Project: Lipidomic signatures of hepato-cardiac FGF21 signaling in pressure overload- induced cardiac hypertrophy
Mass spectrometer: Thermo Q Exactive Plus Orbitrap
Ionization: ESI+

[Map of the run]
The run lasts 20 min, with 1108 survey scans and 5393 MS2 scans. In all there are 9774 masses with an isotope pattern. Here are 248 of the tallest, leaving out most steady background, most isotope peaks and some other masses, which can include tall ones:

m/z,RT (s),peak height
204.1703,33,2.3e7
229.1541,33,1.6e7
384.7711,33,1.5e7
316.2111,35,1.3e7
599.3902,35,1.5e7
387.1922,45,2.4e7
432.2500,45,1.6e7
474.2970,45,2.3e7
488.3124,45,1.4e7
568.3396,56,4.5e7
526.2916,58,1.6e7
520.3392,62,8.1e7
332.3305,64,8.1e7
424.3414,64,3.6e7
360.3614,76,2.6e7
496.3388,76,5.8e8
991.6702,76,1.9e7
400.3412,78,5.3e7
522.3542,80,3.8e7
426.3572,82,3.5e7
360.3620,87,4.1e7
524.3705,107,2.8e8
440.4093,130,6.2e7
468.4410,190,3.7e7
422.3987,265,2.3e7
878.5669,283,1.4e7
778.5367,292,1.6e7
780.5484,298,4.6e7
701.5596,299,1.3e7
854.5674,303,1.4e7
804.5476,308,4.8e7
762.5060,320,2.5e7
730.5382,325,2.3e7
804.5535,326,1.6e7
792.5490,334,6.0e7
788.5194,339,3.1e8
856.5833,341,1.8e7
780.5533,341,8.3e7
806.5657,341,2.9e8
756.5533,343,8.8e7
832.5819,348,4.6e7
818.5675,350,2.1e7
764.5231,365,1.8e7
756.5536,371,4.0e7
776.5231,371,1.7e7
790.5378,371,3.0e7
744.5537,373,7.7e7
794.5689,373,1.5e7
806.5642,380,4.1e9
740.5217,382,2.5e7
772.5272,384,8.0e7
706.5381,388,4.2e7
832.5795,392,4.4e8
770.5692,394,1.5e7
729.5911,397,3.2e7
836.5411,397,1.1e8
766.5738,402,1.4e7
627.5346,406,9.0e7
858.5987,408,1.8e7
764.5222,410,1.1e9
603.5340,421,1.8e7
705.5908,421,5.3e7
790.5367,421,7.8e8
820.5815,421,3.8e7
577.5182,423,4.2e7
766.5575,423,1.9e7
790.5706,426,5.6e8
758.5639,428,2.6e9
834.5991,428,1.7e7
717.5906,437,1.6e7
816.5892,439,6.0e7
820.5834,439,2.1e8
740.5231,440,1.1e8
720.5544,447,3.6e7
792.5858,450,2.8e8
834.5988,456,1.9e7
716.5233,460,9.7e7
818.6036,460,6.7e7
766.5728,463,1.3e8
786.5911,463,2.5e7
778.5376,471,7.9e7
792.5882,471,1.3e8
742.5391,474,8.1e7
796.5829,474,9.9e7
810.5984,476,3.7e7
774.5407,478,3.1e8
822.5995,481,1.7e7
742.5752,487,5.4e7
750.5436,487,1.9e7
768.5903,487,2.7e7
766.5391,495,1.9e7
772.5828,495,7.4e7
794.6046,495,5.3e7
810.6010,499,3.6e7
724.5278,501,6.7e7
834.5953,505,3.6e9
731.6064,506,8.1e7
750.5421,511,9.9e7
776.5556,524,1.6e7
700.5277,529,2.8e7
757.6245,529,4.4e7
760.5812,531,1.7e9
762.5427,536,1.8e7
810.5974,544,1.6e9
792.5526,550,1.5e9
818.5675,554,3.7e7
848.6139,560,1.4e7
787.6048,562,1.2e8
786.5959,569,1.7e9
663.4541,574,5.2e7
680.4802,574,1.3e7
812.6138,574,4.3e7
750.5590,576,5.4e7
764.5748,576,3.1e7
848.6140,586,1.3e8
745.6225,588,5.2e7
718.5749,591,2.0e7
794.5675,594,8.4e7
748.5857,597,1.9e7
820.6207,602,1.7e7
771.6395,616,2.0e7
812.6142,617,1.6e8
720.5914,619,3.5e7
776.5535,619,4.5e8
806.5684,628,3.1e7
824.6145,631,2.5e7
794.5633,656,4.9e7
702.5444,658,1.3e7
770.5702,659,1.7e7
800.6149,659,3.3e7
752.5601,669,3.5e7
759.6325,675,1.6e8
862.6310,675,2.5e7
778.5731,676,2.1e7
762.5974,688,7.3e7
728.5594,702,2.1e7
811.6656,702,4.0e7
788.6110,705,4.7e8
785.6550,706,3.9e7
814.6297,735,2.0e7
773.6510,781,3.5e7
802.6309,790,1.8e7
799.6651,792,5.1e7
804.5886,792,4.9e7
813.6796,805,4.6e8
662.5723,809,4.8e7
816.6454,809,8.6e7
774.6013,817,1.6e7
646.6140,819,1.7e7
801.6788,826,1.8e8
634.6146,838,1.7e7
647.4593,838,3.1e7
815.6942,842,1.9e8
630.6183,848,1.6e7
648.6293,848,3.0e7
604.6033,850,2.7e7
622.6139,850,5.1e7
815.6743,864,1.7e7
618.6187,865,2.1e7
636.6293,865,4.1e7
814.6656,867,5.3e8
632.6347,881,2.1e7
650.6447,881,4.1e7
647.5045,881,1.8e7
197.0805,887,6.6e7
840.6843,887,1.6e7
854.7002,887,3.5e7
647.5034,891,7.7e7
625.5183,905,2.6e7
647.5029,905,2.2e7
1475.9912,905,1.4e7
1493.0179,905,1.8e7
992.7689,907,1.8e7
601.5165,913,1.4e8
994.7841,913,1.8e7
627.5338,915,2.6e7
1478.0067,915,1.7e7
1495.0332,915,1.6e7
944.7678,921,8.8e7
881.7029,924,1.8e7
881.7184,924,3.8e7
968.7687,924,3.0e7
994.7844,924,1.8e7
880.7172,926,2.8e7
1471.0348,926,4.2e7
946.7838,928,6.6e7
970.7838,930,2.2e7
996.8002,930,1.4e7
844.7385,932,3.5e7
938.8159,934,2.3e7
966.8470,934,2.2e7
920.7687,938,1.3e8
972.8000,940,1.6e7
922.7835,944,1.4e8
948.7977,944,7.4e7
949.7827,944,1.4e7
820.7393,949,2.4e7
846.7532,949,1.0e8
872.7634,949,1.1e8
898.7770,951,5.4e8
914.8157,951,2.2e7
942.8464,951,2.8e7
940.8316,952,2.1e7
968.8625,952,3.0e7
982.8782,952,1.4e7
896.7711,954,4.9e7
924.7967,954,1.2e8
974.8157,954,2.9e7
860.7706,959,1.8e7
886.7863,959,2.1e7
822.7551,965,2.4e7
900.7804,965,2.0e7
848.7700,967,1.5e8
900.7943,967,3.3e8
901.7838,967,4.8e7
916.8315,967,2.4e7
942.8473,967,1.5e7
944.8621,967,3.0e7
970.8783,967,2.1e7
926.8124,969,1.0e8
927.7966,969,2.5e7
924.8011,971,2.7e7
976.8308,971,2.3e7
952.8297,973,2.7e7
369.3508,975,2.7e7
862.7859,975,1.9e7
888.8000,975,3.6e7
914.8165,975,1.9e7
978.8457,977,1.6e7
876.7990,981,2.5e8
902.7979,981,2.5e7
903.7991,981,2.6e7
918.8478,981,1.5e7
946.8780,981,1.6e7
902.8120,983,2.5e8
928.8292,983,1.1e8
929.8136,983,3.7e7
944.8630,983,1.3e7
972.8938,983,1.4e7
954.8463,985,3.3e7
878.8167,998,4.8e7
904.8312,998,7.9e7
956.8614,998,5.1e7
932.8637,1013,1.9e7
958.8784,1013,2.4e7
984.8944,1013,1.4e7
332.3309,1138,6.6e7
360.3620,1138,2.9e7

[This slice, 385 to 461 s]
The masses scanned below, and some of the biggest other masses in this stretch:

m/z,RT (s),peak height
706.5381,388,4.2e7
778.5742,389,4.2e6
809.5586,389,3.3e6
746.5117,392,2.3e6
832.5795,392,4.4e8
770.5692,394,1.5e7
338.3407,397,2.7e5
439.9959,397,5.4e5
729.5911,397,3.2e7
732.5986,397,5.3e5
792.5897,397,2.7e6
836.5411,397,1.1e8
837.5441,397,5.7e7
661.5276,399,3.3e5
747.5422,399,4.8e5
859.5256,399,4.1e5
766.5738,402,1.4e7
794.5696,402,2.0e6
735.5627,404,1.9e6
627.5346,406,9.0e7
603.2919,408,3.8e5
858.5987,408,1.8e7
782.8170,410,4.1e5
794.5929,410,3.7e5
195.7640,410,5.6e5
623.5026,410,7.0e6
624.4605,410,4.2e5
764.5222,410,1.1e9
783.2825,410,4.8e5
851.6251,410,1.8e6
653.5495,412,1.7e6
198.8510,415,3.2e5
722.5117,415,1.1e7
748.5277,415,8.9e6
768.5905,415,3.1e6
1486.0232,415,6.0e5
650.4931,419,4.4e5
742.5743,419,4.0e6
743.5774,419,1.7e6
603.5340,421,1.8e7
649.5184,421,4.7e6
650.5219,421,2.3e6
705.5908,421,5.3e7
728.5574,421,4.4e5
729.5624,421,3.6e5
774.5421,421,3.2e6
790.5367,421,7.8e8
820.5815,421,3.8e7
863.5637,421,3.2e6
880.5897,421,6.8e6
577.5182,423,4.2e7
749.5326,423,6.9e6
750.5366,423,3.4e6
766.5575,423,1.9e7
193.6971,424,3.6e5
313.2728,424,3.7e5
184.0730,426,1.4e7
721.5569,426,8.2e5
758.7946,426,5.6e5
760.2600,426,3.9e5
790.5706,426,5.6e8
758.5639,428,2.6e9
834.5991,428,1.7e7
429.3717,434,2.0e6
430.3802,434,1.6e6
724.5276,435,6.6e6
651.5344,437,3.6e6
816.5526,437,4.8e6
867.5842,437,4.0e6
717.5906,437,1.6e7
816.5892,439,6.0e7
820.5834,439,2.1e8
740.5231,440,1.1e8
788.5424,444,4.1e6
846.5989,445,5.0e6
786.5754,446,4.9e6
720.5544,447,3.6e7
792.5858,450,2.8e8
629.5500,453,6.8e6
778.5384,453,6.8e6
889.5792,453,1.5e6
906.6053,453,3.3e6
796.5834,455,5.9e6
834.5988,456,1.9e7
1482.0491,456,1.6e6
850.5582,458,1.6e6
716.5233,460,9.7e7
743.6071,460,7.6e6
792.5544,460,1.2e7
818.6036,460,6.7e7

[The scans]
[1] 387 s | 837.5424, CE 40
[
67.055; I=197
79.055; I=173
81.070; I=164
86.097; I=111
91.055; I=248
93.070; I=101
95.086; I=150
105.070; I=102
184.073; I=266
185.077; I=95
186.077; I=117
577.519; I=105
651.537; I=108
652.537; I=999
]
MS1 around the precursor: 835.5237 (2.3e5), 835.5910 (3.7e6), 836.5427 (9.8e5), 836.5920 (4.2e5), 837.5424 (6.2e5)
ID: Low-mass fragments fit 105.070 C8H9+, 95.086 C7H11+, 93.070 C7H9+, 91.055 C7H7+, 86.097 C5H12N+, 81.070 C6H9+, 79.055 C6H7+, 67.055 C5H7+. No formula scored well. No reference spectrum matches. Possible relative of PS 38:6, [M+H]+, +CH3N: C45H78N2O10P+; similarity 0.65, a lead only.

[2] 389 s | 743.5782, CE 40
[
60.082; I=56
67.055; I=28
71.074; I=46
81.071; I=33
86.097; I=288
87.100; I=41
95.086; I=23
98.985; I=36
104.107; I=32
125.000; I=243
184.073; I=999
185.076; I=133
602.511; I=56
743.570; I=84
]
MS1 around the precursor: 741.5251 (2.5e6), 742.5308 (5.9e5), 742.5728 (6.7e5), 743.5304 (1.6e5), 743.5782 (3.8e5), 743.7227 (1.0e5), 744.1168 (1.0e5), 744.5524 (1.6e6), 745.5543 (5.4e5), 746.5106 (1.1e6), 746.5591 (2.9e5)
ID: Likely the lipid PC O-34:3 (C42H80NO7P, [M+H]+). What was isolated is the M+1 isotope of that ion. Confidence 0.80.

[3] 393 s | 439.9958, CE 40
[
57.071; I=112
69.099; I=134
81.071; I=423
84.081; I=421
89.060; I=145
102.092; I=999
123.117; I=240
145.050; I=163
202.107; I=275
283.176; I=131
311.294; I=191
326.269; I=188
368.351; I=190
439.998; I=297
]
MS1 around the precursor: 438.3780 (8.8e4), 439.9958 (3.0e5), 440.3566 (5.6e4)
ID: Low-mass fragments fit 123.117 C9H15+, 89.060 C4H9O2+, 84.081 C5H10N+, 81.071 C6H9+, 57.071 C4H9+. No formula scored well. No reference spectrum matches.

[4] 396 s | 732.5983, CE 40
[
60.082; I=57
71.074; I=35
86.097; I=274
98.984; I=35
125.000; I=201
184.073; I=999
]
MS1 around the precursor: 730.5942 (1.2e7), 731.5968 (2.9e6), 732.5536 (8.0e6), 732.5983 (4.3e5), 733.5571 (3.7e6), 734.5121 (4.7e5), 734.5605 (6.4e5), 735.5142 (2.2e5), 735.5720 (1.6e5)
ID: Low-mass fragments fit 86.097 C5H12N+, 60.082 C3H10N+. No formula scored well. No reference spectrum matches. The spectrum may be mixed.

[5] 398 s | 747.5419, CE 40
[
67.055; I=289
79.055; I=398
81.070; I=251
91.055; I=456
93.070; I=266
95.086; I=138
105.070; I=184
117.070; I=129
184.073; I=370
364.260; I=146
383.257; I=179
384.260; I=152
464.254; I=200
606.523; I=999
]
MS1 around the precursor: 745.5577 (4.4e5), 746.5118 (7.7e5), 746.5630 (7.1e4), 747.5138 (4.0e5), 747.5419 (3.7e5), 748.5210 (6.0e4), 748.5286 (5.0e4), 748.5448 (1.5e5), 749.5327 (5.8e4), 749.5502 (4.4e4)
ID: Neutral losses: C2H8NO4P to 606.523. Low-mass fragments fit 117.070 C9H9+, 105.070 C8H9+, 95.086 C7H11+, 93.070 C7H9+, 91.055 C7H7+, 81.070 C6H9+, 79.055 C6H7+, 67.055 C5H7+. Tentative formulas, best first: C43H76N2O6P+ 0.19. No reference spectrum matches. The spectrum may be mixed.

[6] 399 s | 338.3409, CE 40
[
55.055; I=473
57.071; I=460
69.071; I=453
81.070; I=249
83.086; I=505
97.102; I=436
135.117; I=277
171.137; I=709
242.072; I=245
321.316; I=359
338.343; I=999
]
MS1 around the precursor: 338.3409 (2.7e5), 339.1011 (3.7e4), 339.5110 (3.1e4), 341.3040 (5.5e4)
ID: Ion formula C22H44NO+; adduct and structure open. Confidence 1.00.
Assigned peaks: 55.055 C4H7+; 57.071 C4H9+; 69.071 C5H9+; 81.070 C6H9+; 83.086 C6H11+; 97.102 C7H13+; 135.117 C10H15+; 321.316 C22H41O+ (NH3 lost); 338.343 C22H44NO+ (precursor)

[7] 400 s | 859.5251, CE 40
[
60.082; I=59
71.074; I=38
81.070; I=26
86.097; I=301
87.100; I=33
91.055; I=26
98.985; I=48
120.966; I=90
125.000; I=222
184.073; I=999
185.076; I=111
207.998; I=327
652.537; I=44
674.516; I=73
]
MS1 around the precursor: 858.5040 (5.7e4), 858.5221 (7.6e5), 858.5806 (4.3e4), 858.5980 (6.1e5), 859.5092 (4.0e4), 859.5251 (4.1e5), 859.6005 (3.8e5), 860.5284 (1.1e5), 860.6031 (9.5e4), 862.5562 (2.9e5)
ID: Low-mass fragments fit 86.097 C5H12N+, 60.082 C3H10N+. No formula scored well. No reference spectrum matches. The spectrum may be mixed.

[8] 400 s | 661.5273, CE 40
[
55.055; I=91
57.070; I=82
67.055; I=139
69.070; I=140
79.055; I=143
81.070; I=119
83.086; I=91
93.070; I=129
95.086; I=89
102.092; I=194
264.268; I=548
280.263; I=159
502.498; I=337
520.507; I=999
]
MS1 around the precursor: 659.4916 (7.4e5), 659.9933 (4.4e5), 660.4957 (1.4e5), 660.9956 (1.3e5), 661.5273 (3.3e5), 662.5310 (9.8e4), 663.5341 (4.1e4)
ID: Low-mass fragments fit 95.086 C7H11+, 93.070 C7H9+, 83.086 C6H11+, 81.070 C6H9+, 79.055 C6H7+, 69.070 C5H9+, 67.055 C5H7+, 57.070 C4H9+, 55.055 C4H7+. No formula scored well. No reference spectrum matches.

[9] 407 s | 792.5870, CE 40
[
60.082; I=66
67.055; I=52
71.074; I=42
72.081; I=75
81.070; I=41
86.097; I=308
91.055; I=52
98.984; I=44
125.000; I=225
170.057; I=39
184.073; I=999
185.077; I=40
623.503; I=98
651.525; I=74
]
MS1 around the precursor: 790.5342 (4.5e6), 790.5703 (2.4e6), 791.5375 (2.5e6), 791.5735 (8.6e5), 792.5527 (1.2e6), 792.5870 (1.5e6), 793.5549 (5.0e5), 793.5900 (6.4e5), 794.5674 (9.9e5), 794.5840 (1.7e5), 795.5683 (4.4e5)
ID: Lipid: PC O-38:6 (C46H82NO7P, [M+H]+).
Assigned peaks: 60.082 C3H10N+; 67.055 C5H7+; 72.081 C4H10N+; 81.070 C6H9+; 86.097 C5H12N+; 91.055 C7H7+; 98.984 H4O4P+; 125.000 C2H6O4P+

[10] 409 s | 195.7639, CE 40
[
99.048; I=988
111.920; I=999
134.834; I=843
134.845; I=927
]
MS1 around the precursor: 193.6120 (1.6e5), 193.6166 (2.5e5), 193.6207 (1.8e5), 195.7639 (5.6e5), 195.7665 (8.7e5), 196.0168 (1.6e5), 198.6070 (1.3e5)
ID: Reads as inorganic or metal-containing ion. Confidence 0.65.

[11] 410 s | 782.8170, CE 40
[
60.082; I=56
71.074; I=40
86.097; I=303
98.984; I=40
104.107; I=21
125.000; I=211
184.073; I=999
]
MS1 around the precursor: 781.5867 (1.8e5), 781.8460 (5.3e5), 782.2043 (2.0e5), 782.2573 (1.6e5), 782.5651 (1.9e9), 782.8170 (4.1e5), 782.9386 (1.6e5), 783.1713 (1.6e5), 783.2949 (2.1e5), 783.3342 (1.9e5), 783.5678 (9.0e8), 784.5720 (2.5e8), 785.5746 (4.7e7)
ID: Low-mass fragments fit 86.097 C5H12N+, 60.082 C3H10N+. No formula scored well. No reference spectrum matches. The spectrum may be mixed.

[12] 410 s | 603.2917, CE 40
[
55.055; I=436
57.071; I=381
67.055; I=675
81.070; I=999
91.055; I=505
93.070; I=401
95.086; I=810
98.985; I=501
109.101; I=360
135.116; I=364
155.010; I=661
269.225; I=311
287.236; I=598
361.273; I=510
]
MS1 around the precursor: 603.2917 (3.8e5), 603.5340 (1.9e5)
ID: A weak lead: LPI 20:4, C29H49O12P, [M+H-H2O]+. Confidence 0.54.
Assigned peaks: 55.055 C4H7+; 57.071 C4H9+; 67.055 C5H7+; 81.070 C6H9+; 91.055 C7H7+; 93.070 C7H9+; 95.086 C7H11+; 98.985 H4O4P+; 109.101 C8H13+; 135.116 C10H15+; 155.010 C3H8O5P+; 361.273 C23H37O3+

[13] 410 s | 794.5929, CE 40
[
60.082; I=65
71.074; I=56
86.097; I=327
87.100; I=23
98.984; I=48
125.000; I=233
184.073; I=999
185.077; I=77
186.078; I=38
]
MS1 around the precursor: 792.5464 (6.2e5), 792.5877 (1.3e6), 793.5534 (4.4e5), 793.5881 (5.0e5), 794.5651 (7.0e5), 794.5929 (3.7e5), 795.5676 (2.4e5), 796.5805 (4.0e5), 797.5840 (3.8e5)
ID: Likely formula C42H84NO10P ([M+H]+, ion C42H85NO10P+). Confidence 0.74. Likely class: Glycerophospholipids. The spectrum may be mixed.
Assigned peaks: 60.082 C3H10N+; 86.097 C5H12N+; 98.984 H4O4P+; 125.000 C2H6O4P+

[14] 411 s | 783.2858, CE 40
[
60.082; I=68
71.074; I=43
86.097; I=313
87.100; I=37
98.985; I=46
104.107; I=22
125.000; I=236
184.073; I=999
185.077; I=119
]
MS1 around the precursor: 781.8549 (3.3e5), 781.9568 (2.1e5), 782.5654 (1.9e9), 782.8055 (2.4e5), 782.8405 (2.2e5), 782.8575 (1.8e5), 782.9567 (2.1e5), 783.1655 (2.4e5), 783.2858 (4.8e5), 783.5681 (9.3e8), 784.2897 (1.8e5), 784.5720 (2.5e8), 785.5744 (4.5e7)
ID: Low-mass fragments fit 86.097 C5H12N+, 60.082 C3H10N+. No formula scored well. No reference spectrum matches. The spectrum may be mixed.

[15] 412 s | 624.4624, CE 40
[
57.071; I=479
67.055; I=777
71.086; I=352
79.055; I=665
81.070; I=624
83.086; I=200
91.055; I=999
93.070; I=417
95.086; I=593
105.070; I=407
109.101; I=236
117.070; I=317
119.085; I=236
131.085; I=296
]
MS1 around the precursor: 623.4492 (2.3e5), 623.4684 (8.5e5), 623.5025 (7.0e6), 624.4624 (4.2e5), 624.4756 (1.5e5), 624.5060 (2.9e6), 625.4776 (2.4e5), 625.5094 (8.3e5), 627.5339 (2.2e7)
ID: Tentative formulas, best first: C39H62NO5+ 0.56. Assuming C39H62NO5+: assigned ions: 131.085 C10H11+, 119.085 C9H11+, 117.070 C9H9+, 109.101 C8H13+, 105.070 C8H9+, 95.086 C7H11+, 93.070 C7H9+, 91.055 C7H7+, 83.086 C6H11+, 81.070 C6H9+, 79.055 C6H7+, 71.086 C5H11+, 67.055 C5H7+, 57.071 C4H9+. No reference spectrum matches. The spectrum may be mixed.

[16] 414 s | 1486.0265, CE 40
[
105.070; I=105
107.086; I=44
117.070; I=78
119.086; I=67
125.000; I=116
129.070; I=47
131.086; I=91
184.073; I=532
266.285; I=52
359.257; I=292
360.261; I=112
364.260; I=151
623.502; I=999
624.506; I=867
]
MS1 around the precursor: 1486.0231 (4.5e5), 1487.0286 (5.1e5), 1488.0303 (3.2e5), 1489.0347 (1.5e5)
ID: Low-mass fragments fit 131.086 C10H11+, 119.086 C9H11+, 117.070 C9H9+, 105.070 C8H9+. No formula scored well. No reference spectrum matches.

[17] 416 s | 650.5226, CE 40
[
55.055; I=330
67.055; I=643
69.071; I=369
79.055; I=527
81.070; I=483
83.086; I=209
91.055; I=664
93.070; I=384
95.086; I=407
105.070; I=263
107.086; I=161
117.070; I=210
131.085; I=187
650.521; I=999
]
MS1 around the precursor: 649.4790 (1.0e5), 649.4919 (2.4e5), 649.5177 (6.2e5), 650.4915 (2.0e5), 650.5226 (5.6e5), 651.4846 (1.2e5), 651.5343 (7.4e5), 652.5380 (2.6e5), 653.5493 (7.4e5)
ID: Ion formula probably C43H69O4+.

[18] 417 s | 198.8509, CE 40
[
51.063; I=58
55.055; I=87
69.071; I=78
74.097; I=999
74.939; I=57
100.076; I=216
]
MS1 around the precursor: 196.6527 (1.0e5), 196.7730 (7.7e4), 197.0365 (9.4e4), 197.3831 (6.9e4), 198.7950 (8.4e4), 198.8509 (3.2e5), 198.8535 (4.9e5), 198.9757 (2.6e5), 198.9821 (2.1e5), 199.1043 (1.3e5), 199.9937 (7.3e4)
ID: No formula scored well. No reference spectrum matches. The spectrum may be mixed.

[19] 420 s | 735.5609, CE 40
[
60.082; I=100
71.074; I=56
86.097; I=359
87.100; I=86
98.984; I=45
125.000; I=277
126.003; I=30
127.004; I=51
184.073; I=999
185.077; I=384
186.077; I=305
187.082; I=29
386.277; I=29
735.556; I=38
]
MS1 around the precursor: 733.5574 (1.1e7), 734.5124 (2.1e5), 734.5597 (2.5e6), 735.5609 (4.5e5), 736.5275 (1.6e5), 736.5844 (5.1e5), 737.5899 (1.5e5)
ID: Low-mass fragments fit 86.097 C5H12N+, 60.082 C3H10N+. Tentative formulas, best first: C39H80N2O8P+ 0.09. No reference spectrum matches.

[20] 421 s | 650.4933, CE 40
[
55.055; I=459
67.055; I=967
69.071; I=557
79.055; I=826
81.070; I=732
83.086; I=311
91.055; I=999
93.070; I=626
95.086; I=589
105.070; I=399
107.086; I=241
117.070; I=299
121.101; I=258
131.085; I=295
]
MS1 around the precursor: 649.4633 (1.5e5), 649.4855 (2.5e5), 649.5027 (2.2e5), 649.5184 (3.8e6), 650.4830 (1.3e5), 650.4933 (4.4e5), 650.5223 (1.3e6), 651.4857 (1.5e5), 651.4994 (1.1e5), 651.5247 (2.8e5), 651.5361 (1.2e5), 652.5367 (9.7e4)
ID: Low-mass fragments fit 131.085 C10H11+, 121.101 C9H13+, 117.070 C9H9+, 107.086 C8H11+, 105.070 C8H9+, 95.086 C7H11+, 93.070 C7H9+, 91.055 C7H7+, 83.086 C6H11+, 81.070 C6H9+, 79.055 C6H7+, 69.071 C5H9+, 67.055 C5H7+, 55.055 C4H7+. Tentative formulas, best first: C45H64NO2+ 0.39. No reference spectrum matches. The spectrum may be mixed.

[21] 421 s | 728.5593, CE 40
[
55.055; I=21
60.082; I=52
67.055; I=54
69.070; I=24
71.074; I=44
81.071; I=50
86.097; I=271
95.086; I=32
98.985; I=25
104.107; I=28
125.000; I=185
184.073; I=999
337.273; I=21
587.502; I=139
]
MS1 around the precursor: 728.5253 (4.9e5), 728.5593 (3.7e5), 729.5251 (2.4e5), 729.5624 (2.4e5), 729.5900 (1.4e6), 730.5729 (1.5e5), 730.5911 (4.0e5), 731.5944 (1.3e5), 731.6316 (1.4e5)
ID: Ion formula probably C41H79NO7P+. Confidence 0.84. The spectrum may be mixed.
Assigned peaks: 60.082 C3H10N+; 67.055 C5H7+; 81.071 C6H9+; 86.097 C5H12N+; 125.000 C2H6O4P+; 587.502 C38H67O4+

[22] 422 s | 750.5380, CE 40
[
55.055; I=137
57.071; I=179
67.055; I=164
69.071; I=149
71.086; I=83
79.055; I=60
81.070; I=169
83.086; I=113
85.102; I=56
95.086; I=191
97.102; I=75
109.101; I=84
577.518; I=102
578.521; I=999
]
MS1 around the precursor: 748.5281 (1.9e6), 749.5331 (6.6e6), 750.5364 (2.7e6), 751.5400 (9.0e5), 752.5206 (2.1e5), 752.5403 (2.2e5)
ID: Ion formula probably C40H78O10P+.

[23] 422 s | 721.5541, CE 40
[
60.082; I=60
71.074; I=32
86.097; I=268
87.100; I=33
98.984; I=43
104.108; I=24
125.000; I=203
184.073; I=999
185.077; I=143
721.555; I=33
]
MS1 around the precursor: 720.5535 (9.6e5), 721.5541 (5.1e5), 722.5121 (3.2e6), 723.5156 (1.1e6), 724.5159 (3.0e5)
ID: Ion formula probably C39H79NO8P+. Confidence 0.88. Likely class: Glycerophospholipids. What was isolated is the M+1 isotope of that ion.

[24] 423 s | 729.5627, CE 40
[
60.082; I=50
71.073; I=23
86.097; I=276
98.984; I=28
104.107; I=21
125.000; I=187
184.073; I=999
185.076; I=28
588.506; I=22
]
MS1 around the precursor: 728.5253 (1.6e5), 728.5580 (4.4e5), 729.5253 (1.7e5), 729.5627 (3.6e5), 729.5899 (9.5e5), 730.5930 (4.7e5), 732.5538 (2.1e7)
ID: Ion formula probably C41H79NO7P+. What was isolated is the M+1 isotope of that ion. Confidence 0.82. The spectrum may be mixed.

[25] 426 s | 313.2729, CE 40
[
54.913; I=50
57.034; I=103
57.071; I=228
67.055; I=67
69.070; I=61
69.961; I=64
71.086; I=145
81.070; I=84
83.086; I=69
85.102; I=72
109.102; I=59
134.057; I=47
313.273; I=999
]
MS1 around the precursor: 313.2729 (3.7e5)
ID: Likely the lipid MG 16:0 (C19H38O4, [M+H-H2O]+). Confidence 0.88.
Assigned peaks: 57.034 C3H5O+; 57.071 C4H9+; 67.055 C5H7+; 69.070 C5H9+; 71.086 C5H11+; 81.070 C6H9+; 83.086 C6H11+; 85.102 C6H13+; 109.102 C8H13+; 313.273 C19H37O3+ (precursor)

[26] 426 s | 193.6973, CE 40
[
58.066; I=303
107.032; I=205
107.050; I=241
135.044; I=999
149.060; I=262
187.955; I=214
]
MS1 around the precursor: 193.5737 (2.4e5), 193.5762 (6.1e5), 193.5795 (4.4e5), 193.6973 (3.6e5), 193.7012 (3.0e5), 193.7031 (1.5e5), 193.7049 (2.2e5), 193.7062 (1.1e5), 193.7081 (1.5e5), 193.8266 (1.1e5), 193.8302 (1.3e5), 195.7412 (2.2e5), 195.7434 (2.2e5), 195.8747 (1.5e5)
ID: No formula scored well. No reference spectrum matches. The spectrum may be mixed.

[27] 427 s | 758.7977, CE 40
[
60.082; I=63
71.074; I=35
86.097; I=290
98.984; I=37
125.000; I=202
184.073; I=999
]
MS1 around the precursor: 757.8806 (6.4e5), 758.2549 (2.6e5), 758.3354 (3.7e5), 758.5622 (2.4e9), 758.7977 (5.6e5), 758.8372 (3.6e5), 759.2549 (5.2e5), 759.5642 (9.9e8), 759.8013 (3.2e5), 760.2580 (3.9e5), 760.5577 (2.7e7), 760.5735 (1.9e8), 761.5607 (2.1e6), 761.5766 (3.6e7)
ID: Low-mass fragments fit 86.097 C5H12N+, 60.082 C3H10N+. No formula scored well. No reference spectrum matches. The spectrum may be mixed.

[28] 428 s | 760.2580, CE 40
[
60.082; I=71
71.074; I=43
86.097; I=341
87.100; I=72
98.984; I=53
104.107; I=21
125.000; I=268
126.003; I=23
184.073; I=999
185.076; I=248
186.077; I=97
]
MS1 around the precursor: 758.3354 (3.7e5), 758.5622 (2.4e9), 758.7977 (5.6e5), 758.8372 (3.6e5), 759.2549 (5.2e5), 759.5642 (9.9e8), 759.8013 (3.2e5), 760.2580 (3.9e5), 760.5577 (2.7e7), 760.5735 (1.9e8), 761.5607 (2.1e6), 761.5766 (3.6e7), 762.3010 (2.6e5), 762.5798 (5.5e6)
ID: Low-mass fragments fit 86.097 C5H12N+, 60.082 C3H10N+. No formula scored well. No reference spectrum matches. The spectrum may be mixed.

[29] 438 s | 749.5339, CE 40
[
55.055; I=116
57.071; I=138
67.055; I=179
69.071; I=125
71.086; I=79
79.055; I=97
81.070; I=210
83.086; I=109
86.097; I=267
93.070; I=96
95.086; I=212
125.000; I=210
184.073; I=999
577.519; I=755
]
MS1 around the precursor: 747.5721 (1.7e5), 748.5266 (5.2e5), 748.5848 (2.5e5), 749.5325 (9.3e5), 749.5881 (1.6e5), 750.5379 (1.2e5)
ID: Low-mass fragments fit 95.086 C7H11+, 93.070 C7H9+, 86.097 C5H12N+, 83.086 C6H11+, 81.070 C6H9+, 79.055 C6H7+, 71.086 C5H11+, 69.071 C5H9+, 67.055 C5H7+, 57.071 C4H9+, 55.055 C4H7+. No formula scored well. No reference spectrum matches.

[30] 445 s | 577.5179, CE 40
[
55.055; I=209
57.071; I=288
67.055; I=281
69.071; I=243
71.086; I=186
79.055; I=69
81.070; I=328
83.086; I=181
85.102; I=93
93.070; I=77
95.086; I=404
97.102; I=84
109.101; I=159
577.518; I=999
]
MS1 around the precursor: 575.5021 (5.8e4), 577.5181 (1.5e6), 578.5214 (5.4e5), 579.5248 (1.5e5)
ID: Ion formula C37H69O4+; adduct and structure open. Confidence 1.00. Likely class: Glycerolipids.
Assigned peaks: 55.055 C4H7+; 57.071 C4H9+; 67.055 C5H7+; 69.071 C5H9+; 71.086 C5H11+; 79.055 C6H7+; 81.070 C6H9+; 83.086 C6H11+; 85.102 C6H13+; 93.070 C7H9+; 95.086 C7H11+; 97.102 C7H13+; 109.101 C8H13+; 577.518 C37H69O4+ (precursor)

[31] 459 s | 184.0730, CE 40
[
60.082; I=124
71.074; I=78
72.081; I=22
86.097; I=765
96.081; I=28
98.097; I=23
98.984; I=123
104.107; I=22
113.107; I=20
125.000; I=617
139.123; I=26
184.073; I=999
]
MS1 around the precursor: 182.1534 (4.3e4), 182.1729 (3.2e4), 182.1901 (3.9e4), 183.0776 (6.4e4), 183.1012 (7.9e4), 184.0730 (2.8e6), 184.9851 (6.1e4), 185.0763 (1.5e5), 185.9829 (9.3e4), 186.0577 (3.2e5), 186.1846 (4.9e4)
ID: Ion formula C5H15NO4P+; adduct and structure open. Possibly formed in the source. Confidence 1.00.
Assigned peaks: 60.082 C3H10N+ (C2H5O4P lost); 86.097 C5H12N+ (H3PO4 lost); 98.984 H4O4P+ (C5H11N lost); 125.000 C2H6O4P+ (C3H9N lost)

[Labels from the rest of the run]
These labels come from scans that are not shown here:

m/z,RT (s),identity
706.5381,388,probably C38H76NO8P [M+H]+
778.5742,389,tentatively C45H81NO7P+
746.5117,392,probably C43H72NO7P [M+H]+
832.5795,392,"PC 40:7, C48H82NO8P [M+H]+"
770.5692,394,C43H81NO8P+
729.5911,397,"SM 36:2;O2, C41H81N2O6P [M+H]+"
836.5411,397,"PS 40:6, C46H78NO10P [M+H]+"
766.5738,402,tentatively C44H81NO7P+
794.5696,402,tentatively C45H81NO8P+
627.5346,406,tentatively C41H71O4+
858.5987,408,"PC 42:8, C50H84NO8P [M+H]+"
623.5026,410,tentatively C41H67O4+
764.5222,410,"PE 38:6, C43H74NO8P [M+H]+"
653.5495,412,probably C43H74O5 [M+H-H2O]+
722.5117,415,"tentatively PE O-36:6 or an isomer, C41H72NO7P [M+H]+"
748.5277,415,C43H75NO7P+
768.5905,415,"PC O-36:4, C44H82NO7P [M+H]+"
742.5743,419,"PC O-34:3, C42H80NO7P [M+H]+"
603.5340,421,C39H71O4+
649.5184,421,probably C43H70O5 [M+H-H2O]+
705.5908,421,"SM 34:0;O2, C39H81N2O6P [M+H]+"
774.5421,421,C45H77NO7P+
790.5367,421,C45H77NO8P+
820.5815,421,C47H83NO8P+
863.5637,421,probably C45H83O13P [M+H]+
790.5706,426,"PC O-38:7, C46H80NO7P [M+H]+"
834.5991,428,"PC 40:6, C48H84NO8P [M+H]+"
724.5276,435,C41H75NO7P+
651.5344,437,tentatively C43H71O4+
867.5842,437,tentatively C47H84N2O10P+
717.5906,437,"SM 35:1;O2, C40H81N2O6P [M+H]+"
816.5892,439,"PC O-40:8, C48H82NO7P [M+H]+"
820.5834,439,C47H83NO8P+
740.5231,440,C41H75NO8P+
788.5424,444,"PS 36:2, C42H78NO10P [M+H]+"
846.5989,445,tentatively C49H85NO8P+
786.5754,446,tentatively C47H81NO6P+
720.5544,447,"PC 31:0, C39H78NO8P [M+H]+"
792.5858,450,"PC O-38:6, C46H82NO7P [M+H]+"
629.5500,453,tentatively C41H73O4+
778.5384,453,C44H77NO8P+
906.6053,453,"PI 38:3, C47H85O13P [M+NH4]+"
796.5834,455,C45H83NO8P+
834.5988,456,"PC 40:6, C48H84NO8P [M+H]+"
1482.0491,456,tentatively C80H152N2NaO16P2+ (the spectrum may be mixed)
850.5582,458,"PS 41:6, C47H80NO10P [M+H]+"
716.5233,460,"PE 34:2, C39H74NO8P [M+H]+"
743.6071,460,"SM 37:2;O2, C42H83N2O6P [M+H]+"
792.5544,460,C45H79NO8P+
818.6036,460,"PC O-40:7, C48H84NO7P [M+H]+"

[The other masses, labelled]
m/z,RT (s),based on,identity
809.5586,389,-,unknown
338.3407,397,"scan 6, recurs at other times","C22H44NO+ (perhaps background, or a peak's tail)"
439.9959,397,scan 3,unknown
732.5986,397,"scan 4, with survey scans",probably an isotope peak of 729.5911
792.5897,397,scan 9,"PC O-38:6, C46H82NO7P [M+H]+"
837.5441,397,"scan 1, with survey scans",probably an isotope peak of 836.5411
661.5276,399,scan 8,unknown
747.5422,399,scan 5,unknown
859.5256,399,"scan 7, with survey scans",probably an isotope peak of 858.5225
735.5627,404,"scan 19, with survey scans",probably an isotope peak of 732.5540
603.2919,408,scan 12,"tentatively LPI 20:4, C29H49O12P [M+H-H2O]+"
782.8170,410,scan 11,unknown
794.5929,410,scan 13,probably C42H84NO10P [M+H]+ (the spectrum may be mixed)
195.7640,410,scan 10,probably an inorganic or metal-containing ion
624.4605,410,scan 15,unknown
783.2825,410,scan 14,unknown
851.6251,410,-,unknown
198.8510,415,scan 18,unknown
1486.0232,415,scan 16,unknown
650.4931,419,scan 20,unknown
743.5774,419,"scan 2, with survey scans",probably an isotope peak of 742.5743
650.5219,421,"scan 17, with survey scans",probably an isotope peak of 649.5184
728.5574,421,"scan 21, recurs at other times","tentatively C41H79NO7P+ (the spectrum may be mixed) (perhaps background, or a peak's tail)"
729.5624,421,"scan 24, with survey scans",probably an isotope peak of 728.5574
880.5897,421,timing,probably [M+NH4]+ of the molecule that gives 863.5637 (C45H83O13P)
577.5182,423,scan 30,C37H69O4+
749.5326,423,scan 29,unknown
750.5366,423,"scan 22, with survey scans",probably an isotope peak of 749.5326
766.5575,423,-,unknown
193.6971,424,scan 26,unknown
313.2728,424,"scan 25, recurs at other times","likely MG 16:0, C19H38O4 [M+H-H2O]+ (perhaps background, or a peak's tail)"
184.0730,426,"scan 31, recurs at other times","C5H15NO4P+ (perhaps background, or a peak's tail)"
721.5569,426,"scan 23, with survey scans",probably an isotope peak of 720.5531
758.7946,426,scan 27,unknown
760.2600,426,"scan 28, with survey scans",probably an isotope peak of 759.2511
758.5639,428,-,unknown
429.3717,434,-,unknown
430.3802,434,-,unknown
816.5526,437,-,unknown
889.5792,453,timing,probably [M+H]+ of the molecule that gives 906.6053 (PI 38:3)

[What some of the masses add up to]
- At 421 s, 2 masses probably come from one molecule, C45H83O13P: 863.5637 [M+H]+ and 880.5897 [M+NH4]+.
- At 453 s, 2 masses probably come from one molecule, PI 38:3 (C47H85O13P): 906.6053 [M+NH4]+ and 889.5792 [M+H]+.